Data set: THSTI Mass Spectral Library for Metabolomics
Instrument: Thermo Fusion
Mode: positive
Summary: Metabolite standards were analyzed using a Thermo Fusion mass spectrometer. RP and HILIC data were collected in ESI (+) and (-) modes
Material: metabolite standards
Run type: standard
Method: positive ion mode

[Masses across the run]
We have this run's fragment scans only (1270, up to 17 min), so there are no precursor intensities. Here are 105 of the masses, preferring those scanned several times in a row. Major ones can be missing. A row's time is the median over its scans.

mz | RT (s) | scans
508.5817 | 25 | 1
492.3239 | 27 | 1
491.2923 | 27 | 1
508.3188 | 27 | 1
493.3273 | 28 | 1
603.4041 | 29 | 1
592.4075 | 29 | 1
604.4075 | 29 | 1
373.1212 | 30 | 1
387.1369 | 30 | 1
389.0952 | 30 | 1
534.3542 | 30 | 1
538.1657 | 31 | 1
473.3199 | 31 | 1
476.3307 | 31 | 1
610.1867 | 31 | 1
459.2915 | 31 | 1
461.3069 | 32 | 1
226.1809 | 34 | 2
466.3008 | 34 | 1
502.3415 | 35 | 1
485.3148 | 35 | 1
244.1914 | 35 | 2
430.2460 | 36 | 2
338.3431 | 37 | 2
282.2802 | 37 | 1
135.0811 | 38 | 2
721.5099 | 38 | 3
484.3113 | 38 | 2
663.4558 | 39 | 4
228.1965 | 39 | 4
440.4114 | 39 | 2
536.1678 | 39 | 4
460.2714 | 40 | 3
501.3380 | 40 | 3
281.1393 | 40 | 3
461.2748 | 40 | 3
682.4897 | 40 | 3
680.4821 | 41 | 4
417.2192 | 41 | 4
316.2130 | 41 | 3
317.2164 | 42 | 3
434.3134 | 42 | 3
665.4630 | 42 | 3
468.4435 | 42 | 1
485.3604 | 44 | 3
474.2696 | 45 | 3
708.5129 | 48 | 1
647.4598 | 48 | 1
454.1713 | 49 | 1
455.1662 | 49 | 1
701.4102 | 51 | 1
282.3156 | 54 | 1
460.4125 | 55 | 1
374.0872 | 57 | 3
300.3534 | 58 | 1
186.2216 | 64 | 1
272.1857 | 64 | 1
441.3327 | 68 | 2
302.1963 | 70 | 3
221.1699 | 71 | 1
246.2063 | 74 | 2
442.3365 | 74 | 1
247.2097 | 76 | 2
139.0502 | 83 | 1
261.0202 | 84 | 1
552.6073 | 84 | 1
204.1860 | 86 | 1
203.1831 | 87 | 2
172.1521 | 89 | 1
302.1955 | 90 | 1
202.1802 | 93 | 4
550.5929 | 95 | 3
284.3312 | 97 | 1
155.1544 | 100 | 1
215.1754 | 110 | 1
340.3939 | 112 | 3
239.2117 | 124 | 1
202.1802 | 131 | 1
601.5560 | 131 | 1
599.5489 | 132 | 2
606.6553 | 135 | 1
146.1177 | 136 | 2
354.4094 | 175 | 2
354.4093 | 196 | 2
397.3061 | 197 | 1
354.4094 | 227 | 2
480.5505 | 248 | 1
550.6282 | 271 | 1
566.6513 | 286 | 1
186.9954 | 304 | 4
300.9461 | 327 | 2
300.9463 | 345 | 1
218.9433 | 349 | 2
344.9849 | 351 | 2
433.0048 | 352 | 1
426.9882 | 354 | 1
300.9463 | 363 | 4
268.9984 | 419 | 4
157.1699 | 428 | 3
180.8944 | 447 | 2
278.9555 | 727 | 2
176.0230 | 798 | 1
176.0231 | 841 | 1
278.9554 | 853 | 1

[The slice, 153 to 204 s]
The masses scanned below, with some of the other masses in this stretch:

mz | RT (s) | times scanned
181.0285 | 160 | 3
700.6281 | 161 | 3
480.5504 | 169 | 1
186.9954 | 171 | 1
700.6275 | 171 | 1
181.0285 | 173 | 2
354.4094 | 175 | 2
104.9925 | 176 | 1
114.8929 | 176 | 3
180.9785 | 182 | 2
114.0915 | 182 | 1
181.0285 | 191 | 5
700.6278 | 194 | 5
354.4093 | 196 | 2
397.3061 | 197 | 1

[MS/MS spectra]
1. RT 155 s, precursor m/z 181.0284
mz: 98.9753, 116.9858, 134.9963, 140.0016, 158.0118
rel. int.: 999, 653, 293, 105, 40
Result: Reads as calcium adduct ion (CaC6H9N2O2+). (p = 0.89)

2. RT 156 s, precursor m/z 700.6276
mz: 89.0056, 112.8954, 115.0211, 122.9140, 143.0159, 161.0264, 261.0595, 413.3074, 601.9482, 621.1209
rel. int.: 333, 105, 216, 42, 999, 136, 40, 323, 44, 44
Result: Ion formula probably C42H86NO4S+. (p = 0.58).
Structure candidates for C42H82O4S [M+NH4]+, most likely first: CC(C)CCCCCCCCCCCCCCCOC(=O)CCSCCC(=O)OCCCCCCCCCCCCCCCC(C)C: 20% | octadecyl 3-(3-octadecoxy-3-oxopropyl)sulfanylpropanoate, CCCCCCCCCCCCCCCCCCOC(=O)CCSCCC(=O)OCCCCCCCCCCCCCCCCCC: 11% | CCCCCCCCC(CCCCCCCC)COC(=O)CCSCCC(=O)OCC(CCCCCCCC)CCCCCCCC: 7% | not listed: 62%
Peaks: 161.0264 C6H9O3S+ | 143.0159 C6H7O2S+ | 115.0211 C5H7OS+ | 89.0056 C3H5OS+

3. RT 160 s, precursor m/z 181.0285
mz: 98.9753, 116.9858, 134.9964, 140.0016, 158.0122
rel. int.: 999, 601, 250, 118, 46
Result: Reads as calcium adduct ion (CaC6H9N2O2+). (p = 0.89)

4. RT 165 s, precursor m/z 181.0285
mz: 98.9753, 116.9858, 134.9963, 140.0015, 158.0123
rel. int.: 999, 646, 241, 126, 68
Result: Reads as calcium adduct ion (CaC6H9N2O2+). (p = 0.89)

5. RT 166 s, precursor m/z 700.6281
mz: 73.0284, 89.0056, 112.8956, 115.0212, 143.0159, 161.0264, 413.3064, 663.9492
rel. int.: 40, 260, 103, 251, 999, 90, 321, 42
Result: Ion formula probably C42H86NO4S+. (p = 0.58).
Structure candidates for C42H82O4S [M+NH4]+, most likely first: CC(C)CCCCCCCCCCCCCCCOC(=O)CCSCCC(=O)OCCCCCCCCCCCCCCCC(C)C: 20% | octadecyl 3-(3-octadecoxy-3-oxopropyl)sulfanylpropanoate, CCCCCCCCCCCCCCCCCCOC(=O)CCSCCC(=O)OCCCCCCCCCCCCCCCCCC: 11% | CCCCCCCCC(CCCCCCCC)COC(=O)CCSCCC(=O)OCC(CCCCCCCC)CCCCCCCC: 7% | not listed: 62%
Peaks: 161.0264 C6H9O3S+ | 143.0159 C6H7O2S+ | 115.0212 C5H7OS+ | 89.0056 C3H5OS+ | 73.0284 C3H5O2+

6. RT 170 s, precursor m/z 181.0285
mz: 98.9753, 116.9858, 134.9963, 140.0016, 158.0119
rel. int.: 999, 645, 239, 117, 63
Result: Reads as calcium adduct ion (CaC6H9N2O2+). (p = 0.89)

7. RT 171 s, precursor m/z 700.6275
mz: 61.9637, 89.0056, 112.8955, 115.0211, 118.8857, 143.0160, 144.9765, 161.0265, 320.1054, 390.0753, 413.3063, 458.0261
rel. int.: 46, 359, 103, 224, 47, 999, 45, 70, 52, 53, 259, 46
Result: Ion formula probably C42H86NO4S+. (p = 0.58).
Structure candidates for C42H82O4S [M+NH4]+, most likely first: CC(C)CCCCCCCCCCCCCCCOC(=O)CCSCCC(=O)OCCCCCCCCCCCCCCCC(C)C: 20% | octadecyl 3-(3-octadecoxy-3-oxopropyl)sulfanylpropanoate, CCCCCCCCCCCCCCCCCCOC(=O)CCSCCC(=O)OCCCCCCCCCCCCCCCCCC: 11% | CCCCCCCCC(CCCCCCCC)COC(=O)CCSCCC(=O)OCC(CCCCCCCC)CCCCCCCC: 7% | not listed: 62%
Peaks: 161.0265 C6H9O3S+ | 143.0160 C6H7O2S+ | 115.0211 C5H7OS+ | 89.0056 C3H5OS+

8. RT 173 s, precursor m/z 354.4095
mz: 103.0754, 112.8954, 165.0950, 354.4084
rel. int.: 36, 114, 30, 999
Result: Ion formula probably C24H52N+.

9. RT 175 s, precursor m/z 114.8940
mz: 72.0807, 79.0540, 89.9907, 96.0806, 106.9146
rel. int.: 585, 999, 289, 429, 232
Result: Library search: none. No formula scored well.

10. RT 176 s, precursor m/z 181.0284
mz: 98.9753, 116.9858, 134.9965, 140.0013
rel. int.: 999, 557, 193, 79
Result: Reads as calcium adduct ion (CaC6H9N2O2+). (p = 0.89)

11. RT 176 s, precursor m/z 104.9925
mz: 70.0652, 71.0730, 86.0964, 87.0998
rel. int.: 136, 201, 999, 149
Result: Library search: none. No formula scored well.

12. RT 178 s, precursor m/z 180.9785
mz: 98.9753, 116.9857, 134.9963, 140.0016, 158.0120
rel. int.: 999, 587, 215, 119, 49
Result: Reads as inorganic or metal-containing ion. (p = 0.80)

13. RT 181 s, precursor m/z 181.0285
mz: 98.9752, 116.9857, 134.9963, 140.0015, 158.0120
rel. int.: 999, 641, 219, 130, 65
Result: Reads as calcium adduct ion (CaC6H9N2O2+). (p = 0.89)

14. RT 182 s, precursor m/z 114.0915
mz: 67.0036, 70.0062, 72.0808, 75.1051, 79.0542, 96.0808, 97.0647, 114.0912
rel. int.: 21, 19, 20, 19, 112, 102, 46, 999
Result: The ion is C6H12NO+. (p = 1.00).
Peaks: 114.0912 C6H12NO+ precursor | 97.0647 C6H9O+ (loss of NH3) | 96.0808 C6H10N+ (loss of H2O) | 79.0542 C6H7+ (loss of H2O + NH3) | 72.0808 C4H10N+ (loss of C2H2O)

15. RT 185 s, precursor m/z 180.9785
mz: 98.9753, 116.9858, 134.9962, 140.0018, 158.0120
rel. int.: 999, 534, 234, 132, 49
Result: Reads as inorganic or metal-containing ion. (p = 0.80)

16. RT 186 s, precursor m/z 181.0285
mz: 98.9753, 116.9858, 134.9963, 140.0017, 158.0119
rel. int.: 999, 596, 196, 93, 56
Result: Reads as calcium adduct ion (CaC6H9N2O2+). (p = 0.89)

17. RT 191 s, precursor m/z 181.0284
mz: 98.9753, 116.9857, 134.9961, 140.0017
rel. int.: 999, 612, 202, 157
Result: Reads as calcium adduct ion (CaC6H9N2O2+). (p = 0.89)

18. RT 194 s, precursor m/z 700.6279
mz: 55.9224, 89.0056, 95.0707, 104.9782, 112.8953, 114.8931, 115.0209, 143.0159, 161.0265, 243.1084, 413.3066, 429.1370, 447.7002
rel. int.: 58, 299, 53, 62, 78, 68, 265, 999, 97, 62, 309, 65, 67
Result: Ion formula probably C42H86NO4S+. (p = 0.58).
Structure candidates for C42H82O4S [M+NH4]+, most likely first: CC(C)CCCCCCCCCCCCCCCOC(=O)CCSCCC(=O)OCCCCCCCCCCCCCCCC(C)C: 20% | octadecyl 3-(3-octadecoxy-3-oxopropyl)sulfanylpropanoate, CCCCCCCCCCCCCCCCCCOC(=O)CCSCCC(=O)OCCCCCCCCCCCCCCCCCC: 11% | CCCCCCCCC(CCCCCCCC)COC(=O)CCSCCC(=O)OCC(CCCCCCCC)CCCCCCCC: 7% | not listed: 62%
Peaks: 161.0265 C6H9O3S+ | 143.0159 C6H7O2S+ | 115.0209 C5H7OS+ | 89.0056 C3H5OS+

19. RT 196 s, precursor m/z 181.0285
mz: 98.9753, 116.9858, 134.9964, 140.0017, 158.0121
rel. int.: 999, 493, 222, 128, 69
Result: Reads as calcium adduct ion (CaC6H9N2O2+). (p = 0.89)

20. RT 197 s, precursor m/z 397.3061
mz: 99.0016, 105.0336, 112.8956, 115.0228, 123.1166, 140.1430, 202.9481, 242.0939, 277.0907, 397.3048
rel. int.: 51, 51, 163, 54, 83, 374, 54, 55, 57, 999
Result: [M+H]+ of C22H40N2O4, probably bis(2,2,6,6-tetramethylpiperidin-4-yl) butanedioate, CC1(C)CC(OC(=O)CCC(=O)OC2CC(C)(C)NC(C)(C)C2)CC(C)(C)N1. (p = 0.70).
Structure candidates for C22H40N2O4 [M+H]+, most likely first: bis(2,2,6,6-tetramethylpiperidin-4-yl) butanedioate, CC1(C)CC(OC(=O)CCC(=O)OC2CC(C)(C)NC(C)(C)C2)CC(C)(C)N1: 70% | not listed: 30%
Peaks: 397.3048 C22H41N2O4+ precursor | 140.1430 C9H18N+ | 123.1166 C9H15+ | 105.0336 C7H5O+

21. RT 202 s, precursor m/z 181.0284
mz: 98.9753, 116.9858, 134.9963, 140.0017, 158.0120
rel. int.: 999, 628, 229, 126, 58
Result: Reads as calcium adduct ion (CaC6H9N2O2+). (p = 0.89)

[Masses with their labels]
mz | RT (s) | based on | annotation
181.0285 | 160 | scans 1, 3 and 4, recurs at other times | probably a calcium adduct ion (perhaps background, or a peak's tail)
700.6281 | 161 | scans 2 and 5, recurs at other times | tentatively C42H86NO4S+ (perhaps background, or a peak's tail)
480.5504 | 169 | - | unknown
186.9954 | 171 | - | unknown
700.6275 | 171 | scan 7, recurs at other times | tentatively C42H86NO4S+ (perhaps background, or a peak's tail)
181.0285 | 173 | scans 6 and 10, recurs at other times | probably a calcium adduct ion (perhaps background, or a peak's tail)
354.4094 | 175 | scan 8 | tentatively C24H52N+
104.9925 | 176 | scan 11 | unknown
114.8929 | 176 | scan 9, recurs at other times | unknown (perhaps background, or a peak's tail)
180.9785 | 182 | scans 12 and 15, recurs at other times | probably an inorganic or metal-containing ion (perhaps background, or a peak's tail)
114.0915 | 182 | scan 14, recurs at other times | C6H12NO+ (perhaps background, or a peak's tail)
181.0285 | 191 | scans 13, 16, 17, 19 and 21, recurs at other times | probably a calcium adduct ion (perhaps background, or a peak's tail)
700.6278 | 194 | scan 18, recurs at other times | tentatively C42H86NO4S+ (perhaps background, or a peak's tail)
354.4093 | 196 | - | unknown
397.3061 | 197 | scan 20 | likely bis(2,2,6,6-tetramethylpiperidin-4-yl) butanedioate, C22H40N2O4 [M+H]+, usually a lab contaminant